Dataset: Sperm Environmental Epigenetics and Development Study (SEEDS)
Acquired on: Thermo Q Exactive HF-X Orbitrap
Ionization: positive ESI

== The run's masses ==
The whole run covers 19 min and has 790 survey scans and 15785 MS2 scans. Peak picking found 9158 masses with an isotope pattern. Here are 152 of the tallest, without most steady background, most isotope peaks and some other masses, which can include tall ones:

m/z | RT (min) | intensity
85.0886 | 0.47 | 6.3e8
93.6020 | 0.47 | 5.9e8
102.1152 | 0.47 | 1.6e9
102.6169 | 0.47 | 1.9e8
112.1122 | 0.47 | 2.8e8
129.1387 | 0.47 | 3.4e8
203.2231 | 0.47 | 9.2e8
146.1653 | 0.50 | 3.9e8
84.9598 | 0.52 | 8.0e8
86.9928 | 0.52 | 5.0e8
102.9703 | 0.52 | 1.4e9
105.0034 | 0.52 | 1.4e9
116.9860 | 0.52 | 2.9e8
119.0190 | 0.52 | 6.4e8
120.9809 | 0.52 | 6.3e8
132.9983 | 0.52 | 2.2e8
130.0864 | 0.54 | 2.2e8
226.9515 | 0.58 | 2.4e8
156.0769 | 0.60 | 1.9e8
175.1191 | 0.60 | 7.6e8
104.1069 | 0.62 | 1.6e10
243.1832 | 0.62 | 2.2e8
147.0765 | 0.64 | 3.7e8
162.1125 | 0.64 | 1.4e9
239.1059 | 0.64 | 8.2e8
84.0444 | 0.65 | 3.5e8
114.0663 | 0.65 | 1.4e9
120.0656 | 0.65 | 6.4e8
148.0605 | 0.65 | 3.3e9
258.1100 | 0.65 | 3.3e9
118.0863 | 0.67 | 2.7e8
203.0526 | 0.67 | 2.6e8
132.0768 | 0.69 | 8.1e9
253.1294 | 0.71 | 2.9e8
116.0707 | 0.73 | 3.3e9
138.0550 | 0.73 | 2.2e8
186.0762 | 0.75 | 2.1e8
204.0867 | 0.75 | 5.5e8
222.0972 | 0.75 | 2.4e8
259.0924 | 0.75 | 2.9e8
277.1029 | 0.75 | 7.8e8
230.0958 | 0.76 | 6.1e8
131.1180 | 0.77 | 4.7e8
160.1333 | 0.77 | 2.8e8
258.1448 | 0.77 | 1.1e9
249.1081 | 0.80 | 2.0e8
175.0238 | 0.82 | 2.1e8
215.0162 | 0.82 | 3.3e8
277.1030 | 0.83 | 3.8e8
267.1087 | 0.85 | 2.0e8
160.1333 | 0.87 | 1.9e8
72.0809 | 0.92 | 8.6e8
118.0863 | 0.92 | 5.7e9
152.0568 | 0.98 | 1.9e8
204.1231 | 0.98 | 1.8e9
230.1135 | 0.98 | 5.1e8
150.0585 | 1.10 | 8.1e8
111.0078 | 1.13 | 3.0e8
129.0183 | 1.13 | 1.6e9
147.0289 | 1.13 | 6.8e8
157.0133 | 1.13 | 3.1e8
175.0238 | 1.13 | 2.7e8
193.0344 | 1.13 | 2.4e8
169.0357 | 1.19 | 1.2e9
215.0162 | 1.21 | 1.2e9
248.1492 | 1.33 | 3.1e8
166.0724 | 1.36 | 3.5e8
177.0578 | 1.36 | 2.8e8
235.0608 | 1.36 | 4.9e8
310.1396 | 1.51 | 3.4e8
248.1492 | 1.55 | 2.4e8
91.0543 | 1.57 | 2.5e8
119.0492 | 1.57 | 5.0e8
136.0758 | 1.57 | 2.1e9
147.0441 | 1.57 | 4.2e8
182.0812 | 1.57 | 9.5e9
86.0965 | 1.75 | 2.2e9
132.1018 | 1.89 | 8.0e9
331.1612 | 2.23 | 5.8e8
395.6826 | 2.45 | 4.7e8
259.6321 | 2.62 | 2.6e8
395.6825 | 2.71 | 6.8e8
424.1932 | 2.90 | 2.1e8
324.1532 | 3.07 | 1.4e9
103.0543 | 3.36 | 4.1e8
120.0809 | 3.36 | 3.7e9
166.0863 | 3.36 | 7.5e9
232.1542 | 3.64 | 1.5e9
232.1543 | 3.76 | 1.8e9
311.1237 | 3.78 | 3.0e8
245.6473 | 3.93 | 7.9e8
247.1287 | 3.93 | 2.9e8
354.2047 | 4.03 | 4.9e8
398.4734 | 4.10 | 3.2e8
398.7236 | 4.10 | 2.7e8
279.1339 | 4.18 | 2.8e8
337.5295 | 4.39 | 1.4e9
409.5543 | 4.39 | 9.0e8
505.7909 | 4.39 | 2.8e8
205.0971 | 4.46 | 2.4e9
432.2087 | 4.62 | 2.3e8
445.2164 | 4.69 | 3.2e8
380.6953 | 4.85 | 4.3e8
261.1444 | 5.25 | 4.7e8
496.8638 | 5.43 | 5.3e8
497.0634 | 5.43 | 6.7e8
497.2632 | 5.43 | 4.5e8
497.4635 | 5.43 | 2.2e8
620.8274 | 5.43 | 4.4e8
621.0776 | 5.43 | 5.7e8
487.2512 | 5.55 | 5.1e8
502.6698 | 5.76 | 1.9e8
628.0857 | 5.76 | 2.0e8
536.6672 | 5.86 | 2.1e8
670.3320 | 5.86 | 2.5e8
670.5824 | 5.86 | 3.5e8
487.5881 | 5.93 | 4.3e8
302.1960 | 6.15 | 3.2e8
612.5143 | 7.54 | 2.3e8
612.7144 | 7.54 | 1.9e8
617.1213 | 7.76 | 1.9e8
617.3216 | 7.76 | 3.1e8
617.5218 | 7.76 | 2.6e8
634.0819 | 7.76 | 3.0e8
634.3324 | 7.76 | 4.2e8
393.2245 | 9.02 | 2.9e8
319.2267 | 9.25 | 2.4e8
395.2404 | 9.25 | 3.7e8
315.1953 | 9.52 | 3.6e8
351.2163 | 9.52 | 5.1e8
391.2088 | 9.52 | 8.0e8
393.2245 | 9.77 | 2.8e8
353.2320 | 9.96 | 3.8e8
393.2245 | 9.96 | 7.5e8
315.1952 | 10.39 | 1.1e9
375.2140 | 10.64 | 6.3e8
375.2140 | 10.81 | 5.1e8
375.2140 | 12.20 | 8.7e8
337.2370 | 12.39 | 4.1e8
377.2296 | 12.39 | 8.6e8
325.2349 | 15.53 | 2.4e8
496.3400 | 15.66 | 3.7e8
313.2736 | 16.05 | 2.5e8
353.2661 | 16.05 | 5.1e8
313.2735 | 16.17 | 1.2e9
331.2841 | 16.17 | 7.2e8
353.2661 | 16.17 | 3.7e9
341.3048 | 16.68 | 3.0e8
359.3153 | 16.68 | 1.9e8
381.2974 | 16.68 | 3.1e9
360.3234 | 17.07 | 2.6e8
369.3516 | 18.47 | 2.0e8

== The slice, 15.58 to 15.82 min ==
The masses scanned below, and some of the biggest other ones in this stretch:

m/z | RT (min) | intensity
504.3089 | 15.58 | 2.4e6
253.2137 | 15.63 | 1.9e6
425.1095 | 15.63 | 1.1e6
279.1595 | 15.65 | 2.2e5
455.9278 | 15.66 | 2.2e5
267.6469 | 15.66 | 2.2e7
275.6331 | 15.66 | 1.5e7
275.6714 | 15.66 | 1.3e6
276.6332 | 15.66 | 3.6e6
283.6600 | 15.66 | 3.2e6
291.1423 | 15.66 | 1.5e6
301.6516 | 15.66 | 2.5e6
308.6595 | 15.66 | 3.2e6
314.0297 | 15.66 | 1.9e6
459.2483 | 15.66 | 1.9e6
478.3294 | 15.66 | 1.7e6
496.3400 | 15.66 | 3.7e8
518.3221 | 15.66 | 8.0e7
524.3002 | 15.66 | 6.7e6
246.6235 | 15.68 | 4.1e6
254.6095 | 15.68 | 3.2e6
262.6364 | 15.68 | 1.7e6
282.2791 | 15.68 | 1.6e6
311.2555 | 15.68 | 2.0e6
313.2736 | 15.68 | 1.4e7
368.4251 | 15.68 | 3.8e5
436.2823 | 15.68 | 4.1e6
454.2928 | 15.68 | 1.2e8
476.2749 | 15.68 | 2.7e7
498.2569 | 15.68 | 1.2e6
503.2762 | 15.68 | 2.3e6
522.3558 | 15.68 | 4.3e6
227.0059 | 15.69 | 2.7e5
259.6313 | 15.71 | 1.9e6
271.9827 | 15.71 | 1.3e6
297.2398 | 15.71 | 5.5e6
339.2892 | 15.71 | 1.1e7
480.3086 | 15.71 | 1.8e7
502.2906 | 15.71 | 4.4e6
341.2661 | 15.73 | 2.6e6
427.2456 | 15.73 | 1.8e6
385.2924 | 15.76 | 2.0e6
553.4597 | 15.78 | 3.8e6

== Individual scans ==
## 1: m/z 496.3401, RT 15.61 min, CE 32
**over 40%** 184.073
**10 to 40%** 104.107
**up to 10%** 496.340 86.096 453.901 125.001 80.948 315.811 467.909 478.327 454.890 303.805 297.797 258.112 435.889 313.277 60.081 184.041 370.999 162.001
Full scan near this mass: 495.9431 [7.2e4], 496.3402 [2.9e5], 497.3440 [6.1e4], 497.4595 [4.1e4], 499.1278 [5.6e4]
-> [M+H]+ of LPC 16:0, C24H50NO7P (rule-based lipid annotation). The spectrum gives chain length, not branching or attachment site.
Fragment ions: 86.096 = C5H12N+; 104.107 = C5H14NO+; 184.073 = C5H15NO4P+; 496.340 = C24H51NO7P+ precursor

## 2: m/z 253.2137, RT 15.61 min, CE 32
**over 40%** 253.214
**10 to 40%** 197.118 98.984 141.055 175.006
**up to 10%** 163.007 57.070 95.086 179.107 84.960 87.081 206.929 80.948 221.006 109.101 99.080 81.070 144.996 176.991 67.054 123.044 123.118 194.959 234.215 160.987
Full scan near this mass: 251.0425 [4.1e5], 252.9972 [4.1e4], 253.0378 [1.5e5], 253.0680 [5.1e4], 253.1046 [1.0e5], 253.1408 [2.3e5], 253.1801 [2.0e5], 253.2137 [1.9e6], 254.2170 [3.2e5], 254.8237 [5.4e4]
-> Low-mass fragments fit 87.081 C5H11O+, 57.070 C4H9+.

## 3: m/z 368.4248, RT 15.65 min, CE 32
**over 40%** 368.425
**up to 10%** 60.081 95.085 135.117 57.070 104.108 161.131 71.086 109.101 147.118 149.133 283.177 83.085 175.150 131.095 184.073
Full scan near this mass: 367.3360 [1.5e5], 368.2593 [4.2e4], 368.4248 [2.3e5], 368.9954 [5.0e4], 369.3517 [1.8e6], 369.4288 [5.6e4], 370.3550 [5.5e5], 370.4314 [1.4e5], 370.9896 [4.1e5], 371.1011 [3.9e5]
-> Ion formula probably C25H54N+.

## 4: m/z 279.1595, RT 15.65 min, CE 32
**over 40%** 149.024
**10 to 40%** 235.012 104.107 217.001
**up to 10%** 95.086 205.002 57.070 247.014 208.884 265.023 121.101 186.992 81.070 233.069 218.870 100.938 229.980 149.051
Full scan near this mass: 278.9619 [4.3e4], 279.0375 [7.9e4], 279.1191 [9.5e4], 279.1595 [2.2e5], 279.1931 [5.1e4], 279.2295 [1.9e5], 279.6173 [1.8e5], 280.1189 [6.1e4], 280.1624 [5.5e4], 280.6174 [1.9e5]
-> Likely formula C16H22O4 ([M+H]+, ion C16H23O4+). Class: Benzene and substituted derivatives. The spectrum may be mixed.
Possible structures for C16H22O4 [M+H]+ (probability): Dibutyl phthalate, CCCCOC(=O)c1ccccc1C(=O)OCCCC, p=39%; Diisobutyl phthalate, CC(C)COC(=O)c1ccccc1C(=O)OCC(C)C, p=8%; Octyl hydrogen phthalate, CCCCCCCCOC(=O)c1ccccc1C(=O)O, p=4%; other, p=49%
Fragment ions: 57.070 = C4H9+; 81.070 = C6H9+; 95.086 = C7H11+; 121.101 = C9H13+; 149.024 = C8H5O3+

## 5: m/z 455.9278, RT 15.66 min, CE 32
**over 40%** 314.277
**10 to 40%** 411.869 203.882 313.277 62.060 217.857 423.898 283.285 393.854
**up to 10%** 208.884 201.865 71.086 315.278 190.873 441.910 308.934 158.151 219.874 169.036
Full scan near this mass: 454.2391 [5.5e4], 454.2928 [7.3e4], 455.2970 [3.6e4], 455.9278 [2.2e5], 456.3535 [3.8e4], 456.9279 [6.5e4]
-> Reads as inorganic or metal-containing ion. A better scan would help confirm this.

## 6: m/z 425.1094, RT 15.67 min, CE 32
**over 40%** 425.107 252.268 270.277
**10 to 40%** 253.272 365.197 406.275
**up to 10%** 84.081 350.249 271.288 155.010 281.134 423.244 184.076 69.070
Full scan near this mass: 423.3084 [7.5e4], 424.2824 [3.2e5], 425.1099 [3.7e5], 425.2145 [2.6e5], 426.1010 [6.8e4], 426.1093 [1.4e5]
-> Low-mass fragments fit 84.081 C5H10N+, 69.070 C5H9+.

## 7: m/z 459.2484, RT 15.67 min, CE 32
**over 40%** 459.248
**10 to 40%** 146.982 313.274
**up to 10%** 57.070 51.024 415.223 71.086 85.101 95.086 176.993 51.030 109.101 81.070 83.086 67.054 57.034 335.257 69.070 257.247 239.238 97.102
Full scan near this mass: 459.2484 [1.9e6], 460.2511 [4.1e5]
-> Ion formula probably C21H41NaO7P+. Class: Glycerophospholipids.
Possible structures for C21H41O7P [M+Na]+ (probability): CCCCCCCCCCCCCCCC(=O)OCC(O)COP1(=O)OCCO1 (in silico), p=12%; other, p=88%
Fragment ions: 57.070 = C4H9+; 71.086 = C5H11+; 85.101 = C6H13+; 95.086 = C7H11+; 146.982 = C2H5NaO4P+; 176.993 = C3H7NaO5P+; 313.274 = C19H37O3+; 415.223 = C19H37NaO6P+ loss of C2H4O; 459.248 = C21H41NaO7P+ precursor

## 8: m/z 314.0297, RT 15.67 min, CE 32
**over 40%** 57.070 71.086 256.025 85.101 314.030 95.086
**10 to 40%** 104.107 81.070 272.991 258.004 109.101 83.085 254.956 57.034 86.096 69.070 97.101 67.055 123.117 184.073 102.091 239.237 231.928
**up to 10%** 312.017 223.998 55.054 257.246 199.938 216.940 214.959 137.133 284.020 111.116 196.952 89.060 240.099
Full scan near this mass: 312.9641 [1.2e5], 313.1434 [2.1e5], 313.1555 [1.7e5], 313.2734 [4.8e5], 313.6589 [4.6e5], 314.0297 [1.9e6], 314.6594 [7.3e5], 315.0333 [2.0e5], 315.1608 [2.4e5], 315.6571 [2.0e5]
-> Ranked ion formulas (unconfirmed): C10H13NNaO7S+ 0.12. Losses from the precursor: C3H9N to 254.956. Low-mass fragments fit 109.101 C8H13+, 104.107 C5H14NO+, 102.091 C5H12NO+, 97.101 C7H13+, 95.086 C7H11+, 86.096 C5H12N+, 85.101 C6H13+, 83.085 C6H11+, 81.070 C6H9+, 71.086 C5H11+, 69.070 C5H9+, 67.055 C5H7+, 57.070 C4H9+, 57.034 C3H5O+, 55.054 C4H7+. Often a marker: 104.107 (choline); isomers are possible.

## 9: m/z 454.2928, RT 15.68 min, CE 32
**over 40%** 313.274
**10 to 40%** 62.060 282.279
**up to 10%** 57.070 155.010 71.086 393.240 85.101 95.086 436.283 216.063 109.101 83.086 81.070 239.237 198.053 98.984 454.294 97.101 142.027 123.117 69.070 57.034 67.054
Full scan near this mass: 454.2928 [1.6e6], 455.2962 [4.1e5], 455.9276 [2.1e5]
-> [M+H]+ of LPE 16:0, C21H44NO7P (rule-based lipid annotation). The spectrum gives chain length, not branching or attachment site.
Fragment ions: 57.070 = C4H9+; 62.060 = C2H8NO+; 71.086 = C5H11+; 85.101 = C6H13+; 95.086 = C7H11+; 155.010 = C3H8O5P+; 282.279 = C18H36NO+; 313.274 = C19H37O3+; 393.240 = C19H38O6P+ loss of C2H7NO; 454.294 = C21H45NO7P+ precursor

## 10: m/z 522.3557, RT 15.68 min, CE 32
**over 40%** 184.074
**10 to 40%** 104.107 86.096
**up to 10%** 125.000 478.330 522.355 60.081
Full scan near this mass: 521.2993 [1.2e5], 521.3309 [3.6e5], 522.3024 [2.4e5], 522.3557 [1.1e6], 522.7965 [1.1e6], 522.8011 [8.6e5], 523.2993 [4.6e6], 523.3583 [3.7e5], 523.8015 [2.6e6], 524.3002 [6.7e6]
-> Composition C26H53NO7P+; not identified further. Class: Glycerophospholipids.
Fragment ions: 86.096 = C5H12N+; 104.107 = C5H14NO+; 125.000 = C2H6O4P+; 184.074 = C5H15NO4P+; 478.330 = C24H49NO6P+ loss of C2H4O; 522.355 = C26H53NO7P+ precursor

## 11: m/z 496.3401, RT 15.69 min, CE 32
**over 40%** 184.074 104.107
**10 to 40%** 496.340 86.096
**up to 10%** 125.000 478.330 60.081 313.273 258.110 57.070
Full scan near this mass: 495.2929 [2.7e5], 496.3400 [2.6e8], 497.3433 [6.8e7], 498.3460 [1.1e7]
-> [M+H]+ of LPC 16:0, C24H50NO7P (rule-based lipid annotation).
Fragment ions: 86.096 = C5H12N+; 104.107 = C5H14NO+; 125.000 = C2H6O4P+; 184.074 = C5H15NO4P+; 478.330 = C24H49NO6P+ loss of H2O; 496.340 = C24H51NO7P+ precursor

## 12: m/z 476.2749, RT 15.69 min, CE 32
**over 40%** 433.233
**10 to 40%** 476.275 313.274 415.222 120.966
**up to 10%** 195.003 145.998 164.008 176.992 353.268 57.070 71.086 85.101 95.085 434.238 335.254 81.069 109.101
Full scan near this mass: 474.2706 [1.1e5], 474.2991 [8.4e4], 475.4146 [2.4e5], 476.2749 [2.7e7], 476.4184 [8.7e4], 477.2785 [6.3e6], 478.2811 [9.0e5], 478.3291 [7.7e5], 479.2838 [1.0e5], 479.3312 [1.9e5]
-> Comes out with scan 9, and the two masses fit one molecule, C21H44NO7P, as [M+H]+ there and [M+Na]+ here. LPE 16:0, C21H44NO7P, [M+Na]+ (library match). Compound class: lysophosphatidylethanolamine.
Fragment ions: 85.101 = C6H13+; 95.085 = C7H11+; 145.998 = C2H6NNaO3P+; 164.008 = C2H8NNaO4P+; 176.992 = C3H7NaO5P+; 195.003 = C3H9NaO6P+; 313.274 = C19H37O3+; 415.222 = C19H37NaO6P+ loss of C2H7NO; 433.233 = C19H39NaO7P+ loss of C2H5N; 476.275 = C21H44NNaO7P+ precursor

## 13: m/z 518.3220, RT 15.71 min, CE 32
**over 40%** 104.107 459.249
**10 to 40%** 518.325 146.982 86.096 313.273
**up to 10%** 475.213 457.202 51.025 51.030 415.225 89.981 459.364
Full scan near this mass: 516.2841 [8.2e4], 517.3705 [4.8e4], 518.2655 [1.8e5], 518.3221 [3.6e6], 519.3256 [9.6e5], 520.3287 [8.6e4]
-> Elutes with scan 1, and the two masses fit one molecule, C24H50NO7P, as [M+H]+ there and [M+Na]+ here. C24H50NO7P, seen as [M+Na]+: LPC 16:0. Class: lysophosphatidylcholine.
Fragment ions: 86.096 = C5H12N+; 104.107 = C5H14NO+; 146.982 = C2H5NaO4P+; 459.249 = C21H41NaO7P+ loss of C3H9N; 518.325 = C24H50NNaO7P+ precursor

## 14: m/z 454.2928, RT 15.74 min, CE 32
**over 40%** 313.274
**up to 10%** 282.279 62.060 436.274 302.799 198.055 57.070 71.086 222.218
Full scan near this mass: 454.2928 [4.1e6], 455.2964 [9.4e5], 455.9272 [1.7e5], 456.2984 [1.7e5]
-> LPE 16:0, C21H44NO7P, [M+H]+; lysophosphatidylethanolamine by its class-specific fragments. Branching and the place of the chain on the backbone are not determined.
Fragment ions: 57.070 = C4H9+; 62.060 = C2H8NO+; 71.086 = C5H11+; 282.279 = C18H36NO+; 313.274 = C19H37O3+

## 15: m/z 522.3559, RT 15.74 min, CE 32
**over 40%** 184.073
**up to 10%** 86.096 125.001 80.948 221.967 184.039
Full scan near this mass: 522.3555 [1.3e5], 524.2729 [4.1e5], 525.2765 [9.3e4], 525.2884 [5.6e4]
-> Composition C26H53NO7P+; not identified further. Class: Glycerophospholipids.
Fragment ions: 86.096 = C5H12N+; 125.001 = C2H6O4P+; 184.073 = C5H15NO4P+

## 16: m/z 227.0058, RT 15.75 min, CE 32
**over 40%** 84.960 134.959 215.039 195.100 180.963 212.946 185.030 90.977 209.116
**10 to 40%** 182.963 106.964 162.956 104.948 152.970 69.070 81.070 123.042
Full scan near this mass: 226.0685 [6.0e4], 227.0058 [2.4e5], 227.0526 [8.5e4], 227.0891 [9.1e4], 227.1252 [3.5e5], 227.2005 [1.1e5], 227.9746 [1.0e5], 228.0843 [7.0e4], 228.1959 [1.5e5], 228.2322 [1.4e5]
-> Not annotated. The spectrum may be mixed.

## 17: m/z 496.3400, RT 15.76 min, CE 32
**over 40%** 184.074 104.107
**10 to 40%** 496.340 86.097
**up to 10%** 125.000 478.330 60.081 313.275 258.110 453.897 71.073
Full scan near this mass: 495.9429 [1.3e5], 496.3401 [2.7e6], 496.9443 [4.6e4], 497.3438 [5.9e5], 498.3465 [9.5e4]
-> Lipid: LPC 16:0 (C24H50NO7P, [M+H]+). The spectrum gives chain length, not branching or attachment site.
Fragment ions: 86.097 = C5H12N+; 104.107 = C5H14NO+; 125.000 = C2H6O4P+; 184.074 = C5H15NO4P+; 478.330 = C24H49NO6P+ loss of H2O; 496.340 = C24H51NO7P+ precursor

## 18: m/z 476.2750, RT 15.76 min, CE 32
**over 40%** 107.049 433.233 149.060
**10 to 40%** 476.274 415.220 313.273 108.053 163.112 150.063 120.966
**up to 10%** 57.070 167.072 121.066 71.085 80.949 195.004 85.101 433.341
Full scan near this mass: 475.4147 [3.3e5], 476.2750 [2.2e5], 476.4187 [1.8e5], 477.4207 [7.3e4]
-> Elutes with scan 9, and the two masses fit one molecule, C21H44NO7P, as [M+H]+ there and [M+Na]+ here. Likely the lipid LPE 16:0 (C21H44NO7P, [M+Na]+).
Fragment ions: 57.070 = C4H9+; 71.085 = C5H11+; 85.101 = C6H13+; 107.049 = C7H7O+; 121.066 = C8H9O+; 149.060 = C9H9O2+; 163.112 = C11H15O+; 195.004 = C3H9NaO6P+; 313.273 = C19H37O3+; 433.233 = C19H39NaO7P+ loss of C2H5N; 476.274 = C21H44NNaO7P+ precursor

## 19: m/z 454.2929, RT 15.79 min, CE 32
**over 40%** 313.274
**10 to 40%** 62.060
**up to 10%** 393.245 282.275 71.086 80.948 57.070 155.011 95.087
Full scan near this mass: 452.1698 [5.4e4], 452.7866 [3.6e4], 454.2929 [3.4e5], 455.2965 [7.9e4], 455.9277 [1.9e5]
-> Level 3: LPE 16:0 | C21H44NO7P | [M+H]+. The spectrum gives chain length, not branching or attachment site.
Fragment ions: 57.070 = C4H9+; 62.060 = C2H8NO+; 71.086 = C5H11+; 95.087 = C7H11+; 155.011 = C3H8O5P+; 313.274 = C19H37O3+

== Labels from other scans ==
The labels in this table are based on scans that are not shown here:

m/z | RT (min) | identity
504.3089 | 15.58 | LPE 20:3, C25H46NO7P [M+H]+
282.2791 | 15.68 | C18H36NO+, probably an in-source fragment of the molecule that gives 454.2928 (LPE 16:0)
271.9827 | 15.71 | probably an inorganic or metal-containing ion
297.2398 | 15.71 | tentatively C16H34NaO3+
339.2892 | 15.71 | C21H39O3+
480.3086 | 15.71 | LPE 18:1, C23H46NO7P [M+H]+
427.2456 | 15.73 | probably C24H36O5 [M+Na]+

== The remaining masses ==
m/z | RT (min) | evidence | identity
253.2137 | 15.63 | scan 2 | unassigned
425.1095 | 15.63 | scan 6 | unassigned
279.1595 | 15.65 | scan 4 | probably C16H22O4 [M+H]+ (the spectrum may be mixed)
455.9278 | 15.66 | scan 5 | probably an inorganic or metal-containing ion
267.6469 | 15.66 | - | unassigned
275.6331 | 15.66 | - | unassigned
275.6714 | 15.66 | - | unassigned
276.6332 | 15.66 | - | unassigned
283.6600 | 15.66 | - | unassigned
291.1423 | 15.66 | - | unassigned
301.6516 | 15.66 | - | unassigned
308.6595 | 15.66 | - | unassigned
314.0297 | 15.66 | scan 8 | unassigned
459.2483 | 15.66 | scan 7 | tentatively C21H41NaO7P+
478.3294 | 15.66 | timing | probably [M+H-H2O]+ of the molecule that gives 496.3400 (LPC 16:0)
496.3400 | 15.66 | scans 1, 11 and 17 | LPC 16:0, C24H50NO7P [M+H]+
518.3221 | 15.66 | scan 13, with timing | probably [M+Na]+ of the molecule that gives 496.3400 (LPC 16:0)
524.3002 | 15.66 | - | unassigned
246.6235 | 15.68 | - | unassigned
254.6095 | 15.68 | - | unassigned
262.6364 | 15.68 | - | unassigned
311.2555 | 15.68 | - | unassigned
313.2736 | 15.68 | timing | probably an in-source fragment of the molecule that gives 454.2928 (LPE 16:0)
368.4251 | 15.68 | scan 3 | tentatively C25H54N+
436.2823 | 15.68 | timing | probably [M+H-H2O]+ of the molecule that gives 454.2928 (LPE 16:0)
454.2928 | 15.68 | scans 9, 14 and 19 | LPE 16:0, C21H44NO7P [M+H]+
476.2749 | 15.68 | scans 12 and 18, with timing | probably [M+Na]+ of the molecule that gives 454.2928 (LPE 16:0)
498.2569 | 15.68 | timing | probably [M+2Na-H]+ of the molecule that gives 454.2928 (LPE 16:0)
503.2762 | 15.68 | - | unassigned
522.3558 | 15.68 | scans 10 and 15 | C26H53NO7P+
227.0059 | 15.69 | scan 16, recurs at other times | unassigned (perhaps background, or a peak's tail)
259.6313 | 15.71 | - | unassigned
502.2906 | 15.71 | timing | probably [M+Na]+ of the molecule that gives 480.3086 (LPE 18:1)
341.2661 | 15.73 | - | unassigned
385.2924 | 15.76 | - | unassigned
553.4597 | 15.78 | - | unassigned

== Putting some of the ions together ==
- At 15.66 min, 3 masses probably come from one molecule, LPC 16:0 (C24H50NO7P): 496.3400 [M+H]+, 518.3221 [M+Na]+ and 478.3294 [M+H-H2O]+.
- At 15.68 min, 6 masses probably come from one molecule, LPE 16:0 (C21H44NO7P): 454.2928 [M+H]+, 476.2749 [M+Na]+, 436.2823 [M+H-H2O]+, 498.2569 [M+2Na-H]+, 282.2791 fragment and 313.2736 fragment.
- At 15.71 min, 2 masses probably come from one molecule, LPE 18:1 (C23H46NO7P): 480.3086 [M+H]+ and 502.2906 [M+Na]+.